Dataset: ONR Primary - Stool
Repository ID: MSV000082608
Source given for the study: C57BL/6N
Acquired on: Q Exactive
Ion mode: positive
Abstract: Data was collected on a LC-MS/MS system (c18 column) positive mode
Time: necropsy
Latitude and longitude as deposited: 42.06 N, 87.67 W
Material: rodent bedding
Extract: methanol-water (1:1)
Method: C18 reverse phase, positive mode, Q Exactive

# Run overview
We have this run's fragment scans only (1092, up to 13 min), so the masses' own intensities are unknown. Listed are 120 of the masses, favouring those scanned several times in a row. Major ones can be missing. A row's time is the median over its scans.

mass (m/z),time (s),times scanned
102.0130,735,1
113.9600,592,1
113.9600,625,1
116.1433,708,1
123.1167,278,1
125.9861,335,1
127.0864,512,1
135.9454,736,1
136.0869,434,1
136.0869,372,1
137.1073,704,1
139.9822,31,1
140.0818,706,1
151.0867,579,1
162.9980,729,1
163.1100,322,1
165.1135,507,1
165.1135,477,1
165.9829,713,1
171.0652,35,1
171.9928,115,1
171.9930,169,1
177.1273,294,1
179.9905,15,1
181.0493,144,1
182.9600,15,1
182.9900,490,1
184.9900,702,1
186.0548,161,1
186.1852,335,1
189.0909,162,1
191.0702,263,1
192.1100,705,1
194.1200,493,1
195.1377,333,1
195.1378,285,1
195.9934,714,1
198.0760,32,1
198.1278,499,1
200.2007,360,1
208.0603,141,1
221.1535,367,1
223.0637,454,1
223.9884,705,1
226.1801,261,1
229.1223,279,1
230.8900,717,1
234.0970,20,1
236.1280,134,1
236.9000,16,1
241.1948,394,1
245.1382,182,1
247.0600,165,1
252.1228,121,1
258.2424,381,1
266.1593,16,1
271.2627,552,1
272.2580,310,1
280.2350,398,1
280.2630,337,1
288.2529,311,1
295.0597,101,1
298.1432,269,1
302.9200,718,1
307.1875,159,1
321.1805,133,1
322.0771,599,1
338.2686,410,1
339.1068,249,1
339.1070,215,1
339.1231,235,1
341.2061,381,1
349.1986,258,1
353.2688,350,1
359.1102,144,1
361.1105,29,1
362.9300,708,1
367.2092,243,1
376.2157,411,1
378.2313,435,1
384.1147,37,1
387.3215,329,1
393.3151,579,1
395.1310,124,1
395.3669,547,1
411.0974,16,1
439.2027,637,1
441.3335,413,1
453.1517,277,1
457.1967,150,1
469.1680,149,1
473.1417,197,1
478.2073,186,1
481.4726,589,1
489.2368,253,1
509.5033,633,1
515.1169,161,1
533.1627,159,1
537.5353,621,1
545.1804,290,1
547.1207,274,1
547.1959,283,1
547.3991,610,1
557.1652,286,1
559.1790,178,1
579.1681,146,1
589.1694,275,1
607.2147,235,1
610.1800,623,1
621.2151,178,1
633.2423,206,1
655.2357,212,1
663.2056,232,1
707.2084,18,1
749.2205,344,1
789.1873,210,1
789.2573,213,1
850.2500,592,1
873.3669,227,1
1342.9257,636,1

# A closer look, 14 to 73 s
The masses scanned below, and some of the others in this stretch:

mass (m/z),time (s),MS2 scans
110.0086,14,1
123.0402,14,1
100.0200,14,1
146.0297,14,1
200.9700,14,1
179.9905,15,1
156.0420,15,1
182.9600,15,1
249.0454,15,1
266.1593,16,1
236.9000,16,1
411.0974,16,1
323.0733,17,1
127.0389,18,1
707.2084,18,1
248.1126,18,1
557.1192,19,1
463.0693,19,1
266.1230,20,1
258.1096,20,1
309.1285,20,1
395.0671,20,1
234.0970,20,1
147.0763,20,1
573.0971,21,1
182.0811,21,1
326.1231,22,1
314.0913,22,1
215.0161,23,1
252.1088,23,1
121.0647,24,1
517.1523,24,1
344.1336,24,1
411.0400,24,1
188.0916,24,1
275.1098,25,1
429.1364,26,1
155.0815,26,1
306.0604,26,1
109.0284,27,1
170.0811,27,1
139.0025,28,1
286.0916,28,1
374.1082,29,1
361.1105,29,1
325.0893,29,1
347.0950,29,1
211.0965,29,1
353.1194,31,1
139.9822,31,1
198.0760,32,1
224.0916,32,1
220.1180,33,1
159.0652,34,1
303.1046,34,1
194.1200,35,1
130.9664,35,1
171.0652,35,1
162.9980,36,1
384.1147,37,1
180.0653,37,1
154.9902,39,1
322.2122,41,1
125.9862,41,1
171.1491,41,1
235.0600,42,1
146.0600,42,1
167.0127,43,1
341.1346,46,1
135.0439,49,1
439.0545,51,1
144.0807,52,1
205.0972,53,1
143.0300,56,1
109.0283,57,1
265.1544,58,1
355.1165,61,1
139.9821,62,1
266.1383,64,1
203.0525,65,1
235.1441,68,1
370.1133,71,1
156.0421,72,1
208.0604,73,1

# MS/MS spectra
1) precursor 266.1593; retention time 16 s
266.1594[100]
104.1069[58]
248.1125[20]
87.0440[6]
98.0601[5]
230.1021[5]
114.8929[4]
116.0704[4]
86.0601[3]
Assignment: Tentatively C[N+](C)(C)CCOC1OC(CO)C(O)C(O)C1O or a related isomer (C11H24NO6, [M]+). Estimated probability 0.64.
Fragment ions:
266.1594 C11H24NO6+ precursor
116.0704 C5H10NO2+
104.1069 C5H14NO+
98.0601 C5H8NO+
87.0440 C4H7O2+
86.0601 C4H8NO+

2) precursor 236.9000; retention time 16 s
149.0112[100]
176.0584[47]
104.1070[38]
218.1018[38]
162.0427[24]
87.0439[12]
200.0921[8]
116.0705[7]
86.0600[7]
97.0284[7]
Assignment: Unknown.

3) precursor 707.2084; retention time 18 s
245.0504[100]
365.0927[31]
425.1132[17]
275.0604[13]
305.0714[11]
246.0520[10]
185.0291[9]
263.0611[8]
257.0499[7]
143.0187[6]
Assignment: Candidate ion formulas, none certain: C36H39N2O9S2+, score 0.17; C35H35N2O14+, score 0.12.

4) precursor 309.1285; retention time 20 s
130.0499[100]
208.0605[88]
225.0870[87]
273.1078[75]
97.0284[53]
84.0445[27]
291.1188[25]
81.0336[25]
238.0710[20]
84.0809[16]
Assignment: C11H21N2O8+; most likely C11H20N2O8 as [M+H]+. No structure assigned. Estimated probability 0.98.
Ranked candidates for C11H20N2O8 [M+H]+:
NC(=O)CCC(NCC(=O)C(O)C(O)C(O)CO)C(=O)O (0.45)
NC(=O)CCC(NC(C=O)C(O)C(O)C(O)CO)C(=O)O (in silico) (0.03)
something else (0.52)
Fragment ions:
291.1188 C11H19N2O7+ (loss of H2O)
273.1078 C11H17N2O6+ (loss of 2 H2O)
238.0710 C11H12NO5+
225.0870 C10H13N2O4+
208.0605 C10H10NO4+
130.0499 C5H8NO3+
97.0284 C5H5O2+
84.0809 C5H10N+
84.0445 C4H6NO+
81.0336 C5H5O+

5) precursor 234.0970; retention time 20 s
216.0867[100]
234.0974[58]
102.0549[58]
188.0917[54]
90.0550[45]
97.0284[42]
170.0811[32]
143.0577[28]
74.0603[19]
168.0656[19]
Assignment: Ion formula C9H16NO6+; adduct and structure open. Estimated probability 1.00.
Fragment ions:
234.0974 C9H16NO6+ precursor
216.0867 C9H14NO5+ (loss of H2O)
188.0917 C8H14NO4+ (loss of CH2O2)
170.0811 C8H12NO3+ (loss of CH2O2 + H2O)
168.0656 C8H10NO3+
102.0549 C4H8NO2+
97.0284 C5H5O2+
90.0550 C3H8NO2+
74.0603 C3H8NO+

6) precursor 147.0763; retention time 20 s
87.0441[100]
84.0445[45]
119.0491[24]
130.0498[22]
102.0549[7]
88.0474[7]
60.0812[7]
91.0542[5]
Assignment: Ion formula C5H11N2O3+; adduct and structure open. Estimated probability 1.00.
Fragment ions:
130.0498 C5H8NO3+ (loss of NH3)
102.0549 C4H8NO2+ (loss of CH3NO)
87.0441 C4H7O2+ (loss of CH4N2O)
84.0445 C4H6NO+ (loss of CH5NO2)
60.0812 C3H10N+ (loss of C2HNO3)

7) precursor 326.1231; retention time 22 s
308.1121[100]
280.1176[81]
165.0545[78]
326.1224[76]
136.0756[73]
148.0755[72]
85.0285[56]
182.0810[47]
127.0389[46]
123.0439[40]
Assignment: Ion formula C15H20NO7+; adduct and structure open. Estimated probability 1.00. Class: Carboxylic acids and derivatives.
Fragment ions:
326.1224 C15H20NO7+ precursor
308.1121 C15H18NO6+ (loss of H2O)
280.1176 C14H18NO5+ (loss of CH2O2)
182.0810 C9H12NO3+
165.0545 C9H9O3+
148.0755 C9H10NO+
136.0756 C8H10NO+
127.0389 C6H7O3+
123.0439 C7H7O2+
85.0285 C4H5O2+

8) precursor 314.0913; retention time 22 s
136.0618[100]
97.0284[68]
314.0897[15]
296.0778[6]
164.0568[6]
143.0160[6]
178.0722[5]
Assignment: [M+H]+ of 5'-Deoxy-5'-(methylsulfinyl)adenosine (C11H15N5O4S); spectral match. CS(=O)CC1OC(n2cnc3c(N)ncnc32)C(O)C1O.
Fragment ions:
314.0897 C11H16N5O4S+ precursor
178.0722 C7H8N5O+
164.0568 C6H6N5O+
143.0160 C6H7O2S+
136.0618 C5H6N5+ protonated adenine
97.0284 C5H5O2+

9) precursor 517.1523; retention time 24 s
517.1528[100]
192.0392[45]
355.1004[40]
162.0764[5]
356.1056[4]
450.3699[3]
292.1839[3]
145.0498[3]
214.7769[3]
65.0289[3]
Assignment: Ion formula probably C20H30NaO14+. Estimated probability 0.71.
Fragment ions:
517.1528 C20H30NaO14+ precursor
355.1004 C14H20NaO9+
192.0392 C8H9NaO4+•
145.0498 C6H9O4+

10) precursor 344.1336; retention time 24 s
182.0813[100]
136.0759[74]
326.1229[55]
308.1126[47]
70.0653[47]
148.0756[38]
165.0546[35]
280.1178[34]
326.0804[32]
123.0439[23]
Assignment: Ion formula C15H22NO8+; adduct and structure open. Estimated probability 1.00. Class: Carboxylic acids and derivatives.
Fragment ions:
326.1229 C15H20NO7+ (loss of H2O)
308.1126 C15H18NO6+ (loss of 2 H2O)
280.1178 C14H18NO5+ (loss of CH2O2 + H2O)
182.0813 C9H12NO3+
165.0546 C9H9O3+
148.0756 C9H10NO+
136.0759 C8H10NO+
123.0439 C7H7O2+
70.0653 C4H8N+

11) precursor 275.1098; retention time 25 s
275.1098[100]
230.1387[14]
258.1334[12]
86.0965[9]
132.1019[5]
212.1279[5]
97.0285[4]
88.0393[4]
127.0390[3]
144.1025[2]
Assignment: Low-mass fragments fit 132.1019 C6H14NO2+, 97.0285 C5H5O2+, 88.0393 C3H6NO2+, 86.0965 C5H12N+.

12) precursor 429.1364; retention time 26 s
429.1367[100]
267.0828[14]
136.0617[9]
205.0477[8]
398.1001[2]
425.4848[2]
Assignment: Ion formula probably C17H26NaO11+. Estimated probability 0.76.
Ranked candidates for C17H26O11 [M+Na]+:
6beta-hydroxyloganin, COC(=O)C1=COC(OC2OC(CO)C(O)C(O)C2O)C2C(C)C(O)C(O)C12 (0.06)
COC(=O)C1=COC(OC2OC(CO)C(O)C(O)C2O)C2C(CO)CC(O)C12 (0.04)
something else (0.90)
Fragment ions:
429.1367 C17H26NaO11+ precursor
267.0828 C11H16NaO6+
205.0477 C9H10NaO4+

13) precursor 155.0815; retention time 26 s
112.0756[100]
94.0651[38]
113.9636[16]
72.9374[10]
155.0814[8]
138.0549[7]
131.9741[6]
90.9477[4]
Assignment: C7H11N2O2+; most likely C7H10N2O2 as [M+H]+. No structure assigned. Estimated probability 0.70.
Fragment ions:
155.0814 C7H11N2O2+ precursor
138.0549 C7H8NO2+ (loss of NH3)
112.0756 C6H10NO+ (loss of HNCO)
94.0651 C6H8N+ (loss of CH3NO2)

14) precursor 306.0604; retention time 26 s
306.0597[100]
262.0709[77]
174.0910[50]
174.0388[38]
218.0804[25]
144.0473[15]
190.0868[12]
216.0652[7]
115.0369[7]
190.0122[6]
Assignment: Precursor loses CO2 to 262.0709.

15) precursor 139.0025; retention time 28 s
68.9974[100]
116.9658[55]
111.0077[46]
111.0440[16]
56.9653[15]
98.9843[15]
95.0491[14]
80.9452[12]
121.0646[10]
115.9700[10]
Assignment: Ion formula C6H3O4+; adduct and structure open.

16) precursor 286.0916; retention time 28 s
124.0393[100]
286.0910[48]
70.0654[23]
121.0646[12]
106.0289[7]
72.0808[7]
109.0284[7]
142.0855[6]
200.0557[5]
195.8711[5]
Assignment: Ion formula C12H16NO7+; adduct and structure open. Estimated probability 1.00.
Fragment ions:
286.0910 C12H16NO7+ precursor
200.0557 C8H10NO5+ (loss of C4H6O2)
142.0855 C7H12NO2+
124.0393 C6H6NO2+
121.0646 C8H9O+
109.0284 C6H5O2+
106.0289 C6H4NO+
72.0808 C4H10N+
70.0654 C4H8N+

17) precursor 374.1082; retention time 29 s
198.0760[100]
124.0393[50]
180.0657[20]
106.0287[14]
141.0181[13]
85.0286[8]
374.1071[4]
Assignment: Ion formula C15H20NO10+; adduct and structure open. Estimated probability 1.00. Class: Organooxygen compounds.
Fragment ions:
374.1071 C15H20NO10+ precursor
198.0760 C9H12NO4+
180.0657 C9H10NO3+
141.0181 C6H5O4+
124.0393 C6H6NO2+
106.0287 C6H4NO+
85.0286 C4H5O2+

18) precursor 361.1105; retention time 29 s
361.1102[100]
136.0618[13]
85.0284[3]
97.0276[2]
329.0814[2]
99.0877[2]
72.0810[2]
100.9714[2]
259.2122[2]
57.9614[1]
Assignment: Ion formula C13H22NaO10+; adduct and structure open. A better scan would help confirm this.

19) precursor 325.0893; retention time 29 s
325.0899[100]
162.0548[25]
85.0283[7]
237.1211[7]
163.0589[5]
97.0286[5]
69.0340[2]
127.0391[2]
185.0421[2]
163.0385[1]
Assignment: Low-mass fragments fit 127.0391 C6H7O3+, 97.0286 C5H5O2+, 85.0283 C4H5O2+, 69.0340 C4H5O+.

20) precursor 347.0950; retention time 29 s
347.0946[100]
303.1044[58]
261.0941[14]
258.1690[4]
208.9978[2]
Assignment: C12H20NaO10+; most likely C12H20O10 as [M+Na]+. No structure assigned. Estimated probability 0.72.
Ranked candidates for C12H20O10 [M+Na]+:
CC(O)COC1OC(COC(=O)CC(=O)O)C(O)C(O)C1O (in silico) (0.13)
something else (0.87)
Fragment ions:
347.0946 C12H20NaO10+ precursor
303.1044 C11H20NaO8+ (loss of CO2)
261.0941 C9H18NaO7+ (loss of C3H2O3)

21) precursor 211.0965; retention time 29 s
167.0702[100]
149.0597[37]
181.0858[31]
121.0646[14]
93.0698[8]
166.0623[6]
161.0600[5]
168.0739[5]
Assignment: Ion formula C11H15O4+; adduct and structure open. Estimated probability 1.00.
Fragment ions:
181.0858 C10H13O3+ (loss of CH2O)
167.0702 C9H11O3+ (loss of C2H4O)
161.0600 C10H9O2+
149.0597 C9H9O2+ (loss of C2H6O2)
121.0646 C8H9O+ (loss of C3H6O3)
93.0698 C7H9+

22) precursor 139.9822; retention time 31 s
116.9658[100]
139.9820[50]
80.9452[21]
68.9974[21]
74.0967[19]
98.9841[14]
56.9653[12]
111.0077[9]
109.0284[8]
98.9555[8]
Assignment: Reads as inorganic or metal-containing ion. A better scan would help confirm this. Estimated probability 0.78.

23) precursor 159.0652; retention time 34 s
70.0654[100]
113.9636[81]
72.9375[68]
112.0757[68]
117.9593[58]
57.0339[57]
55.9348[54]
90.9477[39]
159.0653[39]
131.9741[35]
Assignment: Low-mass fragments fit 57.0339 C3H5O+.

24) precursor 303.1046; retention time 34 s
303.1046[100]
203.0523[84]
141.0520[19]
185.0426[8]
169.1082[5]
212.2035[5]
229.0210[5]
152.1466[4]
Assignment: C11H20NaO8+; most likely C11H20O8 as [M+Na]+. No structure assigned. Estimated probability 0.97.
Fragment ions:
303.1046 C11H20NaO8+ precursor
203.0523 C6H12NaO6+
185.0426 C6H10NaO5+
141.0520 C5H10NaO3+

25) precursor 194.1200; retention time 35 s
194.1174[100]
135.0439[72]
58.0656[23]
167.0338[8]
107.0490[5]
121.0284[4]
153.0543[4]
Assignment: C11H16NO2+; most likely C11H15NO2 as [M+H]+. No structure assigned. Estimated probability 0.88.
Ranked candidates for C11H15NO2 [M+H]+:
Butyl 4-aminobenzoate, CCCCOC(=O)c1ccc(N)cc1 (0.29)
pentyl pyridine-4-carboxylate, CCCCCOC(=O)c1ccncc1 (0.07)
something else (0.64)
Fragment ions:
194.1174 C11H16NO2+ precursor
135.0439 C8H7O2+ (loss of C3H9N)
121.0284 C7H5O2+ (loss of C4H11N)
107.0490 C7H7O+ (loss of C4H9NO)
58.0656 C3H8N+

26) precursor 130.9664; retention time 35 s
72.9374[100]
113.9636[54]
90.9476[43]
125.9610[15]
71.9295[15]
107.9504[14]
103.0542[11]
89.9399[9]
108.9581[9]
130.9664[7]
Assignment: Reads as inorganic or metal-containing ion. Estimated probability 0.80.

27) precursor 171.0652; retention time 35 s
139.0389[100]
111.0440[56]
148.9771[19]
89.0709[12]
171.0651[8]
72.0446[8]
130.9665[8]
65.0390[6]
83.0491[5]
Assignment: C8H11O4+; most likely C8H10O4 as [M+H]+. No structure assigned. Estimated probability 0.99.
Fragment ions:
171.0651 C8H11O4+ precursor
139.0389 C7H7O3+ (loss of CH4O)
111.0440 C6H7O2+ (loss of C2H4O2)
83.0491 C5H7O+ (loss of C3H4O3)
65.0390 C5H5+

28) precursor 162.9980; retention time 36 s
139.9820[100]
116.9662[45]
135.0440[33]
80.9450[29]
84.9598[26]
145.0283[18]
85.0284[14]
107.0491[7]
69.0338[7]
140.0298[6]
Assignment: Reads as inorganic or metal-containing ion. Estimated probability 0.80.

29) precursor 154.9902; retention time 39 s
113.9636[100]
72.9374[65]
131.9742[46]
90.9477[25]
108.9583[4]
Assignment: Reads as inorganic or metal-containing ion. Estimated probability 0.80.

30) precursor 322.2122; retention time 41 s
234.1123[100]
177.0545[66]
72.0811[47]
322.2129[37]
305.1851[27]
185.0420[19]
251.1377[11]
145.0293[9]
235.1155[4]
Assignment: C17H28N3O3+; most likely C17H27N3O3 as [M+H]+. No structure assigned. Estimated probability 0.98.
Ranked candidates for C17H27N3O3 [M+H]+:
COc1cc(C=CC(=O)NCCCNCCCCN)ccc1O (in silico) (0.18)
COc1cc(C=CC(=O)NCCCCNCCCN)ccc1O (0.16)
something else (0.66)
Fragment ions:
322.2129 C17H28N3O3+ precursor
305.1851 C17H25N2O3+ (loss of NH3)
234.1123 C13H16NO3+ (loss of C4H12N2)
177.0545 C10H9O3+
145.0293 C9H5O2+
72.0811 C4H10N+

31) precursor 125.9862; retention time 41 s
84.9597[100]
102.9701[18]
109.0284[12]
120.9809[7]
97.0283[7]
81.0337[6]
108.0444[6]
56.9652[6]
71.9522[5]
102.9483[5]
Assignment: Probably not a sample metabolite as such: calcium adduct ion, CaC3H4NO2+. Estimated probability 0.65.

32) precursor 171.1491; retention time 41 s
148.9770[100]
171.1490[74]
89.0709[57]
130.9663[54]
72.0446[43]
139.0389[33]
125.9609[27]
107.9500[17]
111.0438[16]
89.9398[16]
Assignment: Ion formula probably C9H19N2O+. Some main peaks are unassigned, so the spectrum may be mixed.

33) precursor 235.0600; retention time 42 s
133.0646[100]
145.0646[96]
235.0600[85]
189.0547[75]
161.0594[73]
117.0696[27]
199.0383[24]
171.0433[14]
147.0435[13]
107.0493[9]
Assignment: C12H11O5+; most likely C12H10O5 as [M+H]+. No structure assigned. Estimated probability 0.84.
Fragment ions:
235.0600 C12H11O5+ precursor
199.0383 C12H7O3+ (loss of 2 H2O)
189.0547 C11H9O3+ (loss of CH2O2)
171.0433 C11H7O2+ (loss of CH2O2 + H2O)
161.0594 C10H9O2+ (loss of C2H2O3)
147.0435 C9H7O2+ (loss of C3H4O3)
145.0646 C10H9O+ (loss of C2H2O4)
133.0646 C9H9O+
117.0696 C9H9+
107.0493 C7H7O+

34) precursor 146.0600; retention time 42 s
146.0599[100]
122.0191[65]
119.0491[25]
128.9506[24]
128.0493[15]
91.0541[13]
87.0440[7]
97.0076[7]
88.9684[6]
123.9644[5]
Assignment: Ion formula C9H8NO+; adduct and structure open.

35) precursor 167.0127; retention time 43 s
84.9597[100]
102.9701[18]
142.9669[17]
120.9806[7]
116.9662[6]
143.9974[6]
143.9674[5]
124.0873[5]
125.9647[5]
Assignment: Probably not a sample metabolite as such: calcium adduct ion, CaC5H7N2O2+. Estimated probability 0.86.

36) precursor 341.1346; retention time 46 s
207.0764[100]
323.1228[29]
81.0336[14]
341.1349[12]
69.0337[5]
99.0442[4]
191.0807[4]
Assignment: C15H21N2O7+; most likely C15H20N2O7 as [M+H]+. No structure assigned. Estimated probability 0.97.
Fragment ions:
341.1349 C15H21N2O7+ precursor
323.1228 C15H19N2O6+ (loss of H2O)
207.0764 C10H11N2O3+
191.0807 C10H11N2O2+
99.0442 C5H7O2+
81.0336 C5H5O+
69.0337 C4H5O+

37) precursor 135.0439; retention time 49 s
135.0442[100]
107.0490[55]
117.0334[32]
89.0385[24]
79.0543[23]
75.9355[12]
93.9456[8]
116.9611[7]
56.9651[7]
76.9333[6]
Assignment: Ion formula C8H7O2+; adduct and structure open. A better scan would help confirm this. Estimated probability 0.98.
Fragment ions:
135.0442 C8H7O2+ precursor
117.0334 C8H5O+ (loss of H2O)
107.0490 C7H7O+ (loss of CO)
89.0385 C7H5+ (loss of CH2O2)
79.0543 C6H7+ (loss of C2O2)

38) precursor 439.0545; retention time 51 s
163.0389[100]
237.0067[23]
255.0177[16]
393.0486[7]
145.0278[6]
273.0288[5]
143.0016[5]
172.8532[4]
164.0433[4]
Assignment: Probably not a sample metabolite as such: calcium adduct ion, CaC17H19O11+. Estimated probability 0.75.

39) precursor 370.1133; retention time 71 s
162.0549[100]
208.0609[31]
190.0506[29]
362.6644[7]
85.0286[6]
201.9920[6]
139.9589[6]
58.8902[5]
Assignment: C16H20NO9+; most likely C16H19NO9 as [M+H]+. No structure assigned. Estimated probability 0.97.
Ranked candidates for C16H19NO9 [M+H]+:
7-hydroxy-2-oxindole-3-acetic acid beta-glucoside, O=C(O)CC1C(=O)Nc2c(OC3OC(CO)C(O)C(O)C3O)cccc21 (0.14)
something else (0.86)
Fragment ions:
208.0609 C10H10NO4+
190.0506 C10H8NO3+
162.0549 C9H8NO2+
85.0286 C4H5O2+

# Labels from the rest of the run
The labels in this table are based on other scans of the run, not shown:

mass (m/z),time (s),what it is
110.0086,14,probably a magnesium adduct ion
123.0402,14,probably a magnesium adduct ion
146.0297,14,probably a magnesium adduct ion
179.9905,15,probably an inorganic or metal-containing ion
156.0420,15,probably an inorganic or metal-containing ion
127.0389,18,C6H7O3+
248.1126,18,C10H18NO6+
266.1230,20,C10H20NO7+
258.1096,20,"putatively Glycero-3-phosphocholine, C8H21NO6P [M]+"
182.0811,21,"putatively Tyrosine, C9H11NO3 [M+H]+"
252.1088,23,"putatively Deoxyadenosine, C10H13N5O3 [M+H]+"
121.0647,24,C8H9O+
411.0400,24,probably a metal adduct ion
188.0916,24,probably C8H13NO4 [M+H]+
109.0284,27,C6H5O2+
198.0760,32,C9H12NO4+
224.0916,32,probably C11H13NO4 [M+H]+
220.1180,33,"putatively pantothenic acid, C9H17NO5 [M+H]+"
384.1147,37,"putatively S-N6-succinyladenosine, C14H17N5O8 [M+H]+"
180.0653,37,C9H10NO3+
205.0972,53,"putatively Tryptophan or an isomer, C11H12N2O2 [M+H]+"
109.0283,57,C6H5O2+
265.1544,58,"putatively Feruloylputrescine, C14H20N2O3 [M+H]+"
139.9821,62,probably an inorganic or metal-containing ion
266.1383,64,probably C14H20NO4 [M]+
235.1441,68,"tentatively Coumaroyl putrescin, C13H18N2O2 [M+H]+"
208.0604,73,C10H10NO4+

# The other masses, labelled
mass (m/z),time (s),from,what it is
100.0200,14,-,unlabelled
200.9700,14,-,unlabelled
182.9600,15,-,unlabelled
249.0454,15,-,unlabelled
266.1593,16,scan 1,"tentatively C[N+](C)(C)CCOC1OC(CO)C(O)C(O)C1O or an isomer, C11H24NO6 [M]+"
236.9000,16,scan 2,unlabelled
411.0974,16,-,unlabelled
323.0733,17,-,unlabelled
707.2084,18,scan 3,unlabelled
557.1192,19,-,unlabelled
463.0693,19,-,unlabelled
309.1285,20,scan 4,probably C11H20N2O8 [M+H]+
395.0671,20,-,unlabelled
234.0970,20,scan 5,C9H16NO6+
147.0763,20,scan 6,C5H11N2O3+
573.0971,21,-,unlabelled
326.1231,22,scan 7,C15H20NO7+
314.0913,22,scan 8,"putatively 5'-Deoxy-5'-(methylsulfinyl)adenosine, C11H15N5O4S [M+H]+"
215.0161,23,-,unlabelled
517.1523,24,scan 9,tentatively C20H30NaO14+
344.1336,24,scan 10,C15H22NO8+
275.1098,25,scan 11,unlabelled
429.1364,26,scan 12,tentatively C17H26NaO11+
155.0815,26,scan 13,probably C7H10N2O2 [M+H]+
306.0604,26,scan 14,unlabelled
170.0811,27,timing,probably [M+H-H2O]+ of the molecule that gives 188.0916 (C8H13NO4)
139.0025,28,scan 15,probably C6H3O4+
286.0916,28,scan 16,C12H16NO7+
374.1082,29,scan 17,C15H20NO10+
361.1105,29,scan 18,probably C13H22NaO10+
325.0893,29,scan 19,unlabelled
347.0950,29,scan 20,probably C12H20O10 [M+Na]+
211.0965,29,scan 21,C11H15O4+
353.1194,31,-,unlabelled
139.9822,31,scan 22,probably an inorganic or metal-containing ion
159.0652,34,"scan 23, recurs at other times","unlabelled (perhaps background, or a peak's tail)"
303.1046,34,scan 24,probably C11H20O8 [M+Na]+
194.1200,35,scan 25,probably C11H15NO2 [M+H]+
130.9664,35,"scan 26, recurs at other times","probably an inorganic or metal-containing ion (perhaps background, or a peak's tail)"
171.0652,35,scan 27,probably C8H10O4 [M+H]+
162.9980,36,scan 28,probably an inorganic or metal-containing ion
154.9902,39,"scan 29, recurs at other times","probably an inorganic or metal-containing ion (perhaps background, or a peak's tail)"
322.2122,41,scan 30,probably C17H27N3O3 [M+H]+
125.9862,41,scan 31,probably a calcium adduct ion
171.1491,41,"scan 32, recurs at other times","tentatively C9H19N2O+ (the spectrum may be mixed) (perhaps background, or a peak's tail)"
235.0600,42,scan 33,probably C12H10O5 [M+H]+
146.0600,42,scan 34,probably C9H8NO+
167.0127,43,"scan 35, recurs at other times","probably a calcium adduct ion (perhaps background, or a peak's tail)"
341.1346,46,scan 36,probably C15H20N2O7 [M+H]+
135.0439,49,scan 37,probably C8H7O2+
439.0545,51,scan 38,probably a calcium adduct ion
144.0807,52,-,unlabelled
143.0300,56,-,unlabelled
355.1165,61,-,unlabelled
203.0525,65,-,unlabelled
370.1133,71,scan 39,probably C16H19NO9 [M+H]+
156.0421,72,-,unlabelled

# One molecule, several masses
- At 24 s, 2 masses probably come from one molecule, C8H13NO4: 188.0916 [M+H]+ and 170.0811 [M+H-H2O]+.